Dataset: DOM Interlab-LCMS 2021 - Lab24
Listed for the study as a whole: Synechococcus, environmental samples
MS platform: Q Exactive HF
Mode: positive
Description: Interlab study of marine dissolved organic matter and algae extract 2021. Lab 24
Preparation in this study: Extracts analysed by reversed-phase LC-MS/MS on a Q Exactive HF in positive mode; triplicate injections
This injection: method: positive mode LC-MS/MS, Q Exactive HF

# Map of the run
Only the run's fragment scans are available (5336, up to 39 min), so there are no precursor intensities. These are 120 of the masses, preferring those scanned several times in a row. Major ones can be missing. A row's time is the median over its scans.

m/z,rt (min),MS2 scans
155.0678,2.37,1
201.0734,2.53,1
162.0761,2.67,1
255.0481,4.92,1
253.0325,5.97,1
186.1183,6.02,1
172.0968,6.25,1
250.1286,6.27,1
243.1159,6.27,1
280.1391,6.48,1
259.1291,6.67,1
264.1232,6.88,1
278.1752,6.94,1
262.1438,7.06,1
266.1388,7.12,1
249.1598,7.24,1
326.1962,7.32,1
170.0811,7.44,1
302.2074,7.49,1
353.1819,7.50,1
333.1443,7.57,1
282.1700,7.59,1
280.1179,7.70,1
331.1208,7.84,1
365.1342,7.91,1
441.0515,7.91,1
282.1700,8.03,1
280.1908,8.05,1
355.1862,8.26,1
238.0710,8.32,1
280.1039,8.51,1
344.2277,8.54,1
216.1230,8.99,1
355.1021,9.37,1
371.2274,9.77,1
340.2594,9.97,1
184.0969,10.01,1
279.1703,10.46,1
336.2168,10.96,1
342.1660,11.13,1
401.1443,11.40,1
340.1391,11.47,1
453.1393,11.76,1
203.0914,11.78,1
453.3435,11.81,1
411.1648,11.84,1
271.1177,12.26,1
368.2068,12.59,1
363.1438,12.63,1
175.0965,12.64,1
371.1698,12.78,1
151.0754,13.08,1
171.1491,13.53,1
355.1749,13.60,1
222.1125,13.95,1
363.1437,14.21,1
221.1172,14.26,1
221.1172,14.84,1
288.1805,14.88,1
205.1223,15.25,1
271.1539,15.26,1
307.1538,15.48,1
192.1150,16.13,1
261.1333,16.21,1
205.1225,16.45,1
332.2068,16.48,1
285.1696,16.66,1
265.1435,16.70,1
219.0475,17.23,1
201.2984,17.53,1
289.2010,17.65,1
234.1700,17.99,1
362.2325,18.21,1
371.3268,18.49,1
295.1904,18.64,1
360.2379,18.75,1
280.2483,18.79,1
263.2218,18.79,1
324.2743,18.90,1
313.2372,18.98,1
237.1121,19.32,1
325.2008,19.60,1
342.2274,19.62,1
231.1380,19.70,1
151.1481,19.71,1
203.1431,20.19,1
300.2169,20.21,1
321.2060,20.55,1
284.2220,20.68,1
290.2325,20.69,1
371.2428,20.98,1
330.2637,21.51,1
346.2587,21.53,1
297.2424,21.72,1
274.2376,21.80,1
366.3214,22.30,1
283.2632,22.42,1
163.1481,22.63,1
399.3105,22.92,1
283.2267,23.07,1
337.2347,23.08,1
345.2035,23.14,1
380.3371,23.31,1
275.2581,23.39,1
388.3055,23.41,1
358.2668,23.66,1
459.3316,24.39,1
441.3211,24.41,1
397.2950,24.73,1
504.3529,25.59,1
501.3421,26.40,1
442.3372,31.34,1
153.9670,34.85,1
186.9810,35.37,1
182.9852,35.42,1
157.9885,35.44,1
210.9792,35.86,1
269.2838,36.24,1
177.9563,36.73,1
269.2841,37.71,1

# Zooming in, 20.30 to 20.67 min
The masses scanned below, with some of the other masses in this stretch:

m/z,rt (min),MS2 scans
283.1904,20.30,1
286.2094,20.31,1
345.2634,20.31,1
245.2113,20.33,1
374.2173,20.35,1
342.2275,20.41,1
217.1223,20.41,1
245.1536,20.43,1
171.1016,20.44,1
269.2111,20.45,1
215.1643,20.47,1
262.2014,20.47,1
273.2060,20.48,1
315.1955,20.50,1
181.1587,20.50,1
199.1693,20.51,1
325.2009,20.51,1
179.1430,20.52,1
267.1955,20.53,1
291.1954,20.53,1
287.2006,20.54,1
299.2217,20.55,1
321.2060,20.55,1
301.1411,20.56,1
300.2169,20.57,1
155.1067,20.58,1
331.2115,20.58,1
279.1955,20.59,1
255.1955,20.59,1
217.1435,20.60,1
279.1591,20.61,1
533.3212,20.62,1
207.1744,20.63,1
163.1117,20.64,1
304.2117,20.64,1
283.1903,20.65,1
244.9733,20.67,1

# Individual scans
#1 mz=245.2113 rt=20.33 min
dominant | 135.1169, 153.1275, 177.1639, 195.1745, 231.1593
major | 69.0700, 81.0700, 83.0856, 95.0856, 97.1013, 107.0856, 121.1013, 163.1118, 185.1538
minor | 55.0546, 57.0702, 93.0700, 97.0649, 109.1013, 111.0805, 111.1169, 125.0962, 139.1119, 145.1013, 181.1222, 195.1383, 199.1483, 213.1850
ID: Likely formula C14H28O3 ([M+H]+, ion C14H29O3+).
Fragment ions: 55.0546 C4H7+ | 57.0702 C4H9+ | 69.0700 C5H9+ | 81.0700 C6H9+ | 83.0856 C6H11+ | 93.0700 C7H9+ | 95.0856 C7H11+ | 97.0649 C6H9O+ | 97.1013 C7H13+ | 107.0856 C8H11+ | 109.1013 C8H13+ | 111.0805 C7H11O+ | 111.1169 C8H15+ | 121.1013 C9H13+ | 125.0962 C8H13O+ | 177.1639 C13H21+ | 185.1538 C11H21O2+ (C3H8O lost) | 195.1745 C13H23O+ | 213.1850 C13H25O2+ (CH4O lost)

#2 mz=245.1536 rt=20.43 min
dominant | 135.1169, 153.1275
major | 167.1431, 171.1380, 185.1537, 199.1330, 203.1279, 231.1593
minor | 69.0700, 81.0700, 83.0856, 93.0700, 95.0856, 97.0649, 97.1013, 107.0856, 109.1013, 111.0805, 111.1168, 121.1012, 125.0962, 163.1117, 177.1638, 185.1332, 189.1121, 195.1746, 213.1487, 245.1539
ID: The ion is C16H21O2+.
Fragment ions: 69.0700 C5H9+ | 81.0700 C6H9+ | 83.0856 C6H11+ | 93.0700 C7H9+ | 95.0856 C7H11+ | 97.0649 C6H9O+ | 97.1013 C7H13+ | 107.0856 C8H11+ | 109.1013 C8H13+ | 111.0805 C7H11O+ | 111.1168 C8H15+ | 121.1012 C9H13+ | 125.0962 C8H13O+ | 135.1169 C10H15+ | 153.1275 C10H17O+ (C6H4O lost) | 163.1117 C11H15O+ (C5H6O lost) | 185.1332 C14H17+ (C2H4O2 lost) | 245.1539 C16H21O2+ precursor

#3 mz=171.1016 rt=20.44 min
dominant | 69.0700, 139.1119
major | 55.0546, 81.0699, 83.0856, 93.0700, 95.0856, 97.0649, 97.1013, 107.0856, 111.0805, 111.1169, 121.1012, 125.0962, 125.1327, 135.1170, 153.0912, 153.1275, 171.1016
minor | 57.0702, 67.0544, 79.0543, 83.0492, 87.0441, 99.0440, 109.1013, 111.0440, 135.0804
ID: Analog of Allyl hexanoate (C=CCOC(=O)CCCCC); mass difference +13.9793, +O -H2. Ion C9H15O3+, neutral C9H14O3. The scaffold is a hypothesis.
Fragment ions: 55.0546 C4H7+ | 57.0702 C4H9+ | 67.0544 C5H7+ | 69.0700 C5H9+ | 79.0543 C6H7+ (C3H8O3 lost) | 81.0699 C6H9+ (C3H6O3 lost) | 83.0492 C5H7O+ (C4H8O2 lost) | 83.0856 C6H11+ (C3H4O3 lost) | 87.0441 C4H7O2+ (C5H8O lost) | 93.0700 C7H9+ (C2H6O3 lost) | 95.0856 C7H11+ (C2H4O3 lost) | 97.0649 C6H9O+ (C3H6O2 lost) | 97.1013 C7H13+ (C2H2O3 lost) | 99.0440 C5H7O2+ (C4H8O lost) | 111.0440 C6H7O2+ (C3H8O lost) | 111.0805 C7H11O+ (C2H4O2 lost) | 125.0962 C8H13O+ (CH2O2 lost) | 135.0804 C9H11O+ (2 H2O lost) | 153.0912 C9H13O2+ (H2O lost) | 171.1016 C9H15O3+ precursor

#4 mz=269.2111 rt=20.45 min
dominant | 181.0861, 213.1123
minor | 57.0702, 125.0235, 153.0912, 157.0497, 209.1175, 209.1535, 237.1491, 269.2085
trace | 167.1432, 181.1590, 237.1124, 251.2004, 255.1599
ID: The ion is C16H29O3+. This scan alone may not settle the call. Some main peaks are unassigned, so the spectrum may be mixed.

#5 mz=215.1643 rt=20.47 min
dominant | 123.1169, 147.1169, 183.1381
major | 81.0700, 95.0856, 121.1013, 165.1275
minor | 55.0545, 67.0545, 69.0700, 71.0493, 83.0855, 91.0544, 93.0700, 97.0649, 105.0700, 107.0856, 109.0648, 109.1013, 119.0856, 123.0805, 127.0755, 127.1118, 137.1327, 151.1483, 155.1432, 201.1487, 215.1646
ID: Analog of FA 12:2;O2; mass difference -13.9793, +H2 -O. So [M+H]+ of C12H22O3. Likely change: a carbonyl reduced to CH2. The scaffold is a hypothesis.
Fragment ions: 55.0545 C4H7+ | 67.0545 C5H7+ | 69.0700 C5H9+ | 71.0493 C4H7O+ | 81.0700 C6H9+ | 83.0855 C6H11+ | 91.0544 C7H7+ | 93.0700 C7H9+ | 95.0856 C7H11+ | 97.0649 C6H9O+ | 105.0700 C8H9+ | 107.0856 C8H11+ | 109.0648 C7H9O+ | 109.1013 C8H13+ | 119.0856 C9H11+ | 121.1013 C9H13+ | 123.1169 C9H15+ (C3H8O3 lost) | 127.0755 C7H11O2+ (C5H12O lost) | 127.1118 C8H15O+ (C4H8O2 lost) | 137.1327 C10H17+ (C2H6O3 lost) | 147.1169 C11H15+ | 151.1483 C11H19+ (CH2O2 + H2O lost) | 165.1275 C11H17O+ | 183.1381 C11H19O2+ (CH4O lost) | 215.1646 C12H23O3+ precursor

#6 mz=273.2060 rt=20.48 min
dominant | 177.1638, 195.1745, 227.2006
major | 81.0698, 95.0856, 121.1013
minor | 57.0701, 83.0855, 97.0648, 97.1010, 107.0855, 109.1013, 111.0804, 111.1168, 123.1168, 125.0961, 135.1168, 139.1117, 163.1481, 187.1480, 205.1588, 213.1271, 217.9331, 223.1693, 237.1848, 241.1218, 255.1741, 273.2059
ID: [M+H]+ of C15H28O4; a weak lead is 14-methoxy-14-oxotetradecanoic acid, COC(=O)CCCCCCCCCCCCC(=O)O or something close to it.
Fragment ions: 57.0701 C4H9+ | 81.0698 C6H9+ | 83.0855 C6H11+ | 95.0856 C7H11+ | 97.0648 C6H9O+ | 97.1010 C7H13+ | 107.0855 C8H11+ | 109.1013 C8H13+ | 111.0804 C7H11O+ | 111.1168 C8H15+ | 121.1013 C9H13+ | 123.1168 C9H15+ | 125.0961 C8H13O+ | 135.1168 C10H15+ | 139.1117 C9H15O+ | 163.1481 C12H19+ | 177.1638 C13H21+ | 187.1480 C14H19+ | 195.1745 C13H23O+ (C2H6O3 lost) | 205.1588 C14H21O+ | 223.1693 C14H23O2+ | 227.2006 C14H27O2+ (CH2O2 lost) | 237.1848 C15H25O2+ (2 H2O lost) | 273.2059 C15H29O4+ precursor
Chance of each structure for C15H28O4 [M+H]+: 0.44 14-methoxy-14-oxotetradecanoic acid, COC(=O)CCCCCCCCCCCCC(=O)O | 0.56 none of these

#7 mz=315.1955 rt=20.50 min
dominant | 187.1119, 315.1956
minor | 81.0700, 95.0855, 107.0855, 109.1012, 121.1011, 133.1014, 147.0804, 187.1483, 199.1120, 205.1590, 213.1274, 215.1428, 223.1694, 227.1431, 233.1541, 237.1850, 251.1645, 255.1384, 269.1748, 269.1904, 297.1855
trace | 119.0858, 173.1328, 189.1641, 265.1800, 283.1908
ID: The ion is C20H27O3+.
Fragment ions: 81.0700 C6H9+ | 95.0855 C7H11+ | 107.0855 C8H11+ | 109.1012 C8H13+ | 119.0858 C9H11+ | 121.1011 C9H13+ | 133.1014 C10H13+ | 147.0804 C10H11O+ | 173.1328 C13H17+ | 187.1119 C13H15O+ | 187.1483 C14H19+ | 189.1641 C14H21+ | 199.1120 C14H15O+ | 205.1590 C14H21O+ | 213.1274 C15H17O+ | 215.1428 C15H19O+ | 223.1694 C14H23O2+ (C6H4O lost) | 227.1431 C16H19O+ (C4H8O2 lost) | 233.1541 C15H21O2+ (C5H6O lost) | 251.1645 C15H23O3+ (C5H4 lost) | 255.1384 C17H19O2+ (C3H8O lost) | 265.1800 C16H25O3+ (C4H2 lost) | 269.1904 C19H25O+ (CH2O2 lost) | 297.1855 C20H25O2+ (H2O lost) | 315.1956 C20H27O3+ precursor

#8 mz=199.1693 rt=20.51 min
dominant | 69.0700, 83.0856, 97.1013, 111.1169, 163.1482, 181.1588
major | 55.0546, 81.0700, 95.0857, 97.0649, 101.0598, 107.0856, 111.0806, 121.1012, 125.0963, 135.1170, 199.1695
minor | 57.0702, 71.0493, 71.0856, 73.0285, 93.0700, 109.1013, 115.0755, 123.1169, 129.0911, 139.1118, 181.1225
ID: Tentatively 5-Dodecanolide, CCCCCCCC1CCCC(=O)O1 (C12H22O2, [M+H]+).
Fragment ions: 55.0546 C4H7+ | 57.0702 C4H9+ | 69.0700 C5H9+ | 71.0493 C4H7O+ | 71.0856 C5H11+ | 73.0285 C3H5O2+ | 81.0700 C6H9+ | 83.0856 C6H11+ | 93.0700 C7H9+ | 95.0857 C7H11+ | 97.0649 C6H9O+ | 97.1013 C7H13+ | 101.0598 C5H9O2+ (C7H14 lost) | 107.0856 C8H11+ | 109.1013 C8H13+ (C4H10O2 lost) | 111.0806 C7H11O+ (C5H12O lost) | 111.1169 C8H15+ (C4H8O2 lost) | 115.0755 C6H11O2+ (C6H12 lost) | 121.1012 C9H13+ | 123.1169 C9H15+ (C3H8O2 lost) | 125.0963 C8H13O+ (C4H10O lost) | 129.0911 C7H13O2+ (C5H10 lost) | 135.1170 C10H15+ | 139.1118 C9H15O+ (C3H8O lost) | 163.1482 C12H19+ (2 H2O lost) | 181.1588 C12H21O+ (H2O lost) | 199.1695 C12H23O2+ precursor
Chance of each structure for C12H22O2 [M+H]+: 0.67 5-Dodecanolide, CCCCCCCC1CCCC(=O)O1 | 0.05 gamma-Dodecalactone, CCCCCCCCC1CCC(=O)O1 | 0.05 7-Hexyloxepan-2-one, CCCCCCC1CCCCC(=O)O1 | 0.23 none of these

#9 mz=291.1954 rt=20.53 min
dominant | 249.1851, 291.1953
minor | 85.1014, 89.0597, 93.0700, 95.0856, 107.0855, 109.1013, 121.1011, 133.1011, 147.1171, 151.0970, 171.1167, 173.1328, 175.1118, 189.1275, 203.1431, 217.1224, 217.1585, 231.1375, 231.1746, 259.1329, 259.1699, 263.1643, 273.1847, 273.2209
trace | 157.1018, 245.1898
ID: The ion is C18H27O3+.
Fragment ions: 85.1014 C6H13+ | 93.0700 C7H9+ | 95.0856 C7H11+ | 107.0855 C8H11+ | 109.1013 C8H13+ | 121.1011 C9H13+ | 133.1011 C10H13+ | 147.1171 C11H15+ | 157.1018 C12H13+ | 171.1167 C13H15+ | 173.1328 C13H17+ | 175.1118 C12H15O+ | 189.1275 C13H17O+ | 203.1431 C14H19O+ (C4H8O2 lost) | 217.1224 C14H17O2+ (C4H10O lost) | 217.1585 C15H21O+ (C3H6O2 lost) | 231.1375 C15H19O2+ (C3H8O lost) | 231.1746 C16H23O+ (C2H4O2 lost) | 245.1898 C17H25O+ (CH2O2 lost) | 249.1851 C16H25O2+ (C2H2O lost) | 259.1699 C17H23O2+ (CH4O lost) | 263.1643 C16H23O3+ (C2H4 lost) | 273.1847 C18H25O2+ (H2O lost) | 291.1953 C18H27O3+ precursor

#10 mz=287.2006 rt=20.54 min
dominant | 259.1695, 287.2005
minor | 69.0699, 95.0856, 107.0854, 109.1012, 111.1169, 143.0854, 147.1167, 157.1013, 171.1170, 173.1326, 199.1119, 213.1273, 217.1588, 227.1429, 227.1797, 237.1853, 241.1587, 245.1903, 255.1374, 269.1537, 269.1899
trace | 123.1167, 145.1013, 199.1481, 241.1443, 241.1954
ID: The ion is C19H27O2+.
Fragment ions: 69.0699 C5H9+ | 95.0856 C7H11+ | 107.0854 C8H11+ | 109.1012 C8H13+ | 111.1169 C8H15+ | 123.1167 C9H15+ | 143.0854 C11H11+ | 145.1013 C11H13+ | 147.1167 C11H15+ | 157.1013 C12H13+ | 171.1170 C13H15+ | 173.1326 C13H17+ | 199.1119 C14H15O+ (C5H12O lost) | 199.1481 C15H19+ (C4H8O2 lost) | 213.1273 C15H17O+ (C4H10O lost) | 217.1588 C15H21O+ (C4H6O lost) | 227.1429 C16H19O+ (C3H8O lost) | 227.1797 C17H23+ (C2H4O2 lost) | 237.1853 C15H25O2+ (C4H2 lost) | 241.1587 C17H21O+ (C2H6O lost) | 241.1954 C18H25+ (CH2O2 lost) | 245.1903 C17H25O+ (C2H2O lost) | 259.1695 C17H23O2+ (C2H4 lost) | 269.1899 C19H25O+ (H2O lost) | 287.2005 C19H27O2+ precursor

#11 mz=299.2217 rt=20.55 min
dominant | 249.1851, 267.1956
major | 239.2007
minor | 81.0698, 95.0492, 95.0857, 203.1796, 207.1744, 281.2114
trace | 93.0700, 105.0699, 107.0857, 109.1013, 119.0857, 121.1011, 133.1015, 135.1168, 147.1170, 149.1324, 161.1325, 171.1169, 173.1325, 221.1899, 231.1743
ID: Likely formula C17H30O4 ([M+H]+, ion C17H31O4+).
Fragment ions: 81.0698 C6H9+ | 93.0700 C7H9+ | 95.0492 C6H7O+ | 95.0857 C7H11+ | 107.0857 C8H11+ | 109.1013 C8H13+ | 121.1011 C9H13+ | 133.1015 C10H13+ | 149.1324 C11H17+ | 203.1796 C15H23+ | 207.1744 C14H23O+ (C3H8O3 lost) | 221.1899 C15H25O+ (C2H6O3 lost) | 239.2007 C15H27O2+ (C2H4O2 lost) | 249.1851 C16H25O2+ | 267.1956 C16H27O3+ (CH4O lost) | 281.2114 C17H29O3+ (H2O lost)

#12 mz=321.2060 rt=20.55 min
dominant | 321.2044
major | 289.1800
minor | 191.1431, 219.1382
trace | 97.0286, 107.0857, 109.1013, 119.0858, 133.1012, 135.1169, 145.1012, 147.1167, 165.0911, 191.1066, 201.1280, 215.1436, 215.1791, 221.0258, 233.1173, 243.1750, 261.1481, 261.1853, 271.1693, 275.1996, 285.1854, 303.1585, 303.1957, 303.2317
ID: The ion is C19H29O4+.
Fragment ions: 97.0286 C5H5O2+ | 107.0857 C8H11+ | 109.1013 C8H13+ | 119.0858 C9H11+ | 133.1012 C10H13+ | 135.1169 C10H15+ | 145.1012 C11H13+ | 147.1167 C11H15+ | 165.0911 C10H13O2+ | 191.1066 C12H15O2+ | 191.1431 C13H19O+ | 201.1280 C14H17O+ | 215.1436 C15H19O+ | 215.1791 C16H23+ | 219.1382 C14H19O2+ | 233.1173 C14H17O3+ (C5H12O lost) | 243.1750 C17H23O+ (C2H6O3 lost) | 261.1481 C16H21O3+ (C3H8O lost) | 261.1853 C17H25O2+ (C2H4O2 lost) | 271.1693 C18H23O2+ | 285.1854 C19H25O2+ (2 H2O lost) | 289.1800 C18H25O3+ (CH4O lost) | 303.1957 C19H27O3+ (H2O lost) | 321.2044 C19H29O4+ precursor

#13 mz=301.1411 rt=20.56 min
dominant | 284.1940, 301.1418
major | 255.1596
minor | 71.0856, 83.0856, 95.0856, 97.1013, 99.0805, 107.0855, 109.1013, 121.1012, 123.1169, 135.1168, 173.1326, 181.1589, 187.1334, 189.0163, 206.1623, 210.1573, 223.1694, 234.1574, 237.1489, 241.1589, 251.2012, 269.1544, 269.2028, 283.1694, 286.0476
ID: The ion is C16H22NaO4+. This scan alone may not settle the call.

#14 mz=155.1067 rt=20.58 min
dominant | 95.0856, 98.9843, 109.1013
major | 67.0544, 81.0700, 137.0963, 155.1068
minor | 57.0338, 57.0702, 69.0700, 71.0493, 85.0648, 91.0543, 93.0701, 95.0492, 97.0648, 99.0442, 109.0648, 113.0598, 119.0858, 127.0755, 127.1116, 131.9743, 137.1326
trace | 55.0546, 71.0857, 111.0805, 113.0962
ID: Likely formula C9H14O2 ([M+H]+, ion C9H15O2+).
Fragment ions: 55.0546 C4H7+ | 57.0338 C3H5O+ (C6H10O lost) | 57.0702 C4H9+ (C5H6O2 lost) | 67.0544 C5H7+ (C4H8O2 lost) | 69.0700 C5H9+ (C4H6O2 lost) | 71.0493 C4H7O+ (C5H8O lost) | 71.0857 C5H11+ (C4H4O2 lost) | 81.0700 C6H9+ (C3H6O2 lost) | 85.0648 C5H9O+ (C4H6O lost) | 91.0543 C7H7+ | 93.0701 C7H9+ (C2H6O2 lost) | 95.0492 C6H7O+ (C3H8O lost) | 95.0856 C7H11+ (C2H4O2 lost) | 97.0648 C6H9O+ (C3H6O lost) | 99.0442 C5H7O2+ (C4H8 lost) | 109.0648 C7H9O+ (C2H6O lost) | 109.1013 C8H13+ (CH2O2 lost) | 111.0805 C7H11O+ (C2H4O lost) | 113.0598 C6H9O2+ (C3H6 lost) | 113.0962 C7H13O+ (C2H2O lost) | 119.0858 C9H11+ (2 H2O lost) | 127.0755 C7H11O2+ (C2H4 lost) | 127.1116 C8H15O+ (CO lost) | 137.0963 C9H13O+ (H2O lost) | 155.1068 C9H15O2+ precursor
Chance of each structure for C9H14O2 [M+H]+: 0.18 5-pent-1-enyloxolan-2-one, CCCC=CC1CCC(=O)O1 | 0.82 none of these

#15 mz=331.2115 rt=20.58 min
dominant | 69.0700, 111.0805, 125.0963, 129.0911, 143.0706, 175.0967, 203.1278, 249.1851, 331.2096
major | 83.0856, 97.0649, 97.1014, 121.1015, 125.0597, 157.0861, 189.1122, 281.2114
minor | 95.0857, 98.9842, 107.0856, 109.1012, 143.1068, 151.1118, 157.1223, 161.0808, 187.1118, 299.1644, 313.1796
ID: Formula candidates: C17H31O6+, score 0.85. Top candidate: [M+H]+ of C17H30O6. If C17H31O6+: assigned ions: 249.1851 C16H25O2+, 203.1278 C10H19O4+, 189.1122 C9H17O4+, 175.0967 C8H15O4+, 161.0808 C7H13O4+, 157.1223 C9H17O2+, 157.0861 C8H13O3+, 151.1118 C10H15O+, 143.1068 C8H15O2+, 143.0706 C7H11O3+, 129.0911 C7H13O2+, 125.0963 C8H13O+, 125.0597 C7H9O2+, 121.1015 C9H13+, 111.0805 C7H11O+, 109.1012 C8H13+, 107.0856 C8H11+, 97.1014 C7H13+, 97.0649 C6H9O+, 95.0857 C7H11+, 83.0856 C6H11+, 69.0700 C5H9+. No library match.

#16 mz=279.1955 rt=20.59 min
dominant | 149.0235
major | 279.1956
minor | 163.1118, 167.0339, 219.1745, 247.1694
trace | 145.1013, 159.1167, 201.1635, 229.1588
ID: The ion is C17H27O3+.

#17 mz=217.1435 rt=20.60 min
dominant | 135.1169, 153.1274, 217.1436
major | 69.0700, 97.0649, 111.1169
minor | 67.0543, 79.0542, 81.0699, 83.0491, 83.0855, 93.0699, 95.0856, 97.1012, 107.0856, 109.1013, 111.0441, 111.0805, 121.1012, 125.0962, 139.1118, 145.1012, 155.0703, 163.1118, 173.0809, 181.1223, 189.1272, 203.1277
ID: [M+H]+ of C11H20O4, probably Undecanedioic acid, O=C(O)CCCCCCCCCC(=O)O.
Fragment ions: 67.0543 C5H7+ | 69.0700 C5H9+ | 79.0542 C6H7+ | 81.0699 C6H9+ | 83.0491 C5H7O+ | 83.0855 C6H11+ | 93.0699 C7H9+ | 95.0856 C7H11+ | 97.0649 C6H9O+ | 97.1012 C7H13+ | 107.0856 C8H11+ | 109.1013 C8H13+ | 111.0441 C6H7O2+ | 111.0805 C7H11O+ | 111.1169 C8H15+ | 121.1012 C9H13+ | 125.0962 C8H13O+ (C3H8O3 lost) | 135.1169 C10H15+ | 139.1118 C9H15O+ (C2H6O3 lost) | 145.1012 C11H13+ | 153.1274 C10H17O+ (CH2O2 + H2O lost) | 155.0703 C8H11O3+ | 163.1118 C11H15O+ (3 H2O lost) | 173.0809 C8H13O4+ (C3H8 lost) | 181.1223 C11H17O2+ (2 H2O lost) | 203.1277 C10H19O4+ (CH2 lost) | 217.1436 C11H21O4+ precursor
Chance of each structure for C11H20O4 [M+H]+: 0.84 Undecanedioic acid, O=C(O)CCCCCCCCCC(=O)O | 0.16 none of these

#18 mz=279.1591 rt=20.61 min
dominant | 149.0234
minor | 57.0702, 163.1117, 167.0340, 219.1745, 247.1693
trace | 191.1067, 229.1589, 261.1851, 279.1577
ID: Likely Dibutyl phthalate, CCCCOC(=O)c1ccccc1C(=O)OCCCC or a close isomer (C16H22O4, [M+H]+).
Fragment ions: 57.0702 C4H9+ | 149.0234 C8H5O3+ | 163.1117 C11H15O+ | 167.0340 C8H7O4+ | 279.1577 C16H23O4+ precursor
Chance of each structure for C16H22O4 [M+H]+: 0.45 Dibutyl phthalate, CCCCOC(=O)c1ccccc1C(=O)OCCCC | 0.09 Diisobutyl phthalate, CC(C)COC(=O)c1ccccc1C(=O)OCC(C)C | 0.06 di-sec-butyl phthalate, CCC(C)OC(=O)c1ccccc1C(=O)OC(C)CC | 0.05 Dibutyl terephthalate, CCCCOC(=O)c1ccc(C(=O)OCCCC)cc1 | 0.04 Octyl hydrogen phthalate, CCCCCCCCOC(=O)c1ccccc1C(=O)O | 0.31 none of these

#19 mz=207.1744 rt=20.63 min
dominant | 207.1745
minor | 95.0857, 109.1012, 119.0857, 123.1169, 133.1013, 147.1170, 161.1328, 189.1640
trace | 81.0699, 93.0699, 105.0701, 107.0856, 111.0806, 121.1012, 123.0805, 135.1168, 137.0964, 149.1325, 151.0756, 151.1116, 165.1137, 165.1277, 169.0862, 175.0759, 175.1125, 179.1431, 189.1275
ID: The ion is C14H23O+.
Fragment ions: 81.0699 C6H9+ | 93.0699 C7H9+ | 95.0857 C7H11+ | 105.0701 C8H9+ | 107.0856 C8H11+ | 109.1012 C8H13+ (C6H10O lost) | 111.0806 C7H11O+ (C7H12 lost) | 119.0857 C9H11+ (C5H12O lost) | 121.1012 C9H13+ (C5H10O lost) | 123.0805 C8H11O+ (C6H12 lost) | 123.1169 C9H15+ (C5H8O lost) | 133.1013 C10H13+ (C4H10O lost) | 135.1168 C10H15+ (C4H8O lost) | 137.0964 C9H13O+ (C5H10 lost) | 147.1170 C11H15+ (C3H8O lost) | 149.1325 C11H17+ (C3H6O lost) | 151.1116 C10H15O+ (C4H8 lost) | 161.1328 C12H17+ (C2H6O lost) | 165.1277 C11H17O+ (C3H6 lost) | 179.1431 C12H19O+ (C2H4 lost) | 189.1640 C14H21+ (H2O lost) | 207.1745 C14H23O+ precursor

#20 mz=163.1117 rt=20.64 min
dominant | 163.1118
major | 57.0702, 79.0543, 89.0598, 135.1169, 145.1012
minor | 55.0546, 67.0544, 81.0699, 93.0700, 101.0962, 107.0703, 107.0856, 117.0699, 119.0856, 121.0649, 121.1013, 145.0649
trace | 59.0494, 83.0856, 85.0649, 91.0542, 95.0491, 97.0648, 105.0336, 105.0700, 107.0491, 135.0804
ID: The ion is C11H15O+.
Fragment ions: 55.0546 C4H7+ | 57.0702 C4H9+ | 59.0494 C3H7O+ | 67.0544 C5H7+ (C6H8O lost) | 79.0543 C6H7+ (C5H8O lost) | 81.0699 C6H9+ (C5H6O lost) | 83.0856 C6H11+ (C5H4O lost) | 85.0649 C5H9O+ (C6H6 lost) | 91.0542 C7H7+ (C4H8O lost) | 93.0700 C7H9+ (C4H6O lost) | 95.0491 C6H7O+ (C5H8 lost) | 97.0648 C6H9O+ (C5H6 lost) | 105.0336 C7H5O+ (C4H10 lost) | 105.0700 C8H9+ (C3H6O lost) | 107.0491 C7H7O+ (C4H8 lost) | 107.0856 C8H11+ (C3H4O lost) | 117.0699 C9H9+ (C2H6O lost) | 119.0856 C9H11+ (C2H4O lost) | 121.0649 C8H9O+ (C3H6 lost) | 121.1013 C9H13+ (C2H2O lost) | 135.0804 C9H11O+ (C2H4 lost) | 135.1169 C10H15+ (CO lost) | 145.1012 C11H13+ (H2O lost) | 163.1118 C11H15O+ precursor

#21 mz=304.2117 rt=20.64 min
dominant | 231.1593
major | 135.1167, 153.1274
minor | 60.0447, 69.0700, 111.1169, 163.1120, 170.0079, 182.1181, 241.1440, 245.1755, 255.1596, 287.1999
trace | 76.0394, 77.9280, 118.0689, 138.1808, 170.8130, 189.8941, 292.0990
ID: Ion formula probably C15H30NO5+. The call may need more than this one scan.
Fragment ions: 69.0700 C5H9+ | 111.1169 C8H15+ | 135.1167 C10H15+ | 153.1274 C10H17O+ | 163.1120 C11H15O+ | 231.1593 C12H23O4+ (C3H7NO lost) | 241.1440 C13H21O4+ | 245.1755 C13H25O4+ (C2H5NO lost) | 255.1596 C14H23O4+

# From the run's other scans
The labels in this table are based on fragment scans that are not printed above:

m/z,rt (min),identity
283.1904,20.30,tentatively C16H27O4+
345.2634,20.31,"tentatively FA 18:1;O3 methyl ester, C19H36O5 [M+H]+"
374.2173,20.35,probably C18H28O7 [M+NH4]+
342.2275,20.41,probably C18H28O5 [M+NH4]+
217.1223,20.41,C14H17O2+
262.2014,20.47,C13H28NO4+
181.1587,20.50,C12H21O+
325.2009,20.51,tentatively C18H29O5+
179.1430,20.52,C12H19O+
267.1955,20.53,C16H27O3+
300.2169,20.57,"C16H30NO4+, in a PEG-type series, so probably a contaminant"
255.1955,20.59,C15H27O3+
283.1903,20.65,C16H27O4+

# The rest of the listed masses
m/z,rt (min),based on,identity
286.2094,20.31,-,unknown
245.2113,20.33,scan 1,probably C14H28O3 [M+H]+
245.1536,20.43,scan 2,C16H21O2+
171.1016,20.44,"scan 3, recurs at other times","C9H15O3+ (perhaps background, or a peak's tail)"
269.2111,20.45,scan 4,probably C16H29O3+ (the spectrum may be mixed)
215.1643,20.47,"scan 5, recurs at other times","probably C12H22O3 [M+H]+ (perhaps background, or a peak's tail)"
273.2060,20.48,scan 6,"tentatively 14-methoxy-14-oxotetradecanoic acid or an isomer, C15H28O4 [M+H]+"
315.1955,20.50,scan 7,C20H27O3+
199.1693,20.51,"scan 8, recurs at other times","tentatively 5-Dodecanolide, C12H22O2 [M+H]+ (perhaps background, or a peak's tail)"
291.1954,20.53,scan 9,C18H27O3+
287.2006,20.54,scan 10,C19H27O2+
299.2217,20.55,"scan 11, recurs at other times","probably C17H30O4 [M+H]+ (perhaps background, or a peak's tail)"
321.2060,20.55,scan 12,C19H29O4+
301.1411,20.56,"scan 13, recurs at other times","probably C16H22NaO4+ (perhaps background, or a peak's tail)"
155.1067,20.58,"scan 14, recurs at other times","probably C9H14O2 [M+H]+ (perhaps background, or a peak's tail)"
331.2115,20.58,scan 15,unknown
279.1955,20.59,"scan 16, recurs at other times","probably C17H27O3+ (perhaps background, or a peak's tail)"
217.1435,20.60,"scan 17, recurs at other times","likely Undecanedioic acid, C11H20O4 [M+H]+ (perhaps background, or a peak's tail)"
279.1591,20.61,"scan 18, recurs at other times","likely Dibutyl phthalate or an isomer, C16H22O4 [M+H]+, usually a lab contaminant (perhaps background, or a peak's tail)"
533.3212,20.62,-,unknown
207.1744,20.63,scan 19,C14H23O+
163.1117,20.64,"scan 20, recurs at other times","C11H15O+ (perhaps background, or a peak's tail)"
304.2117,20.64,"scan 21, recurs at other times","tentatively C15H30NO5+ (perhaps background, or a peak's tail)"
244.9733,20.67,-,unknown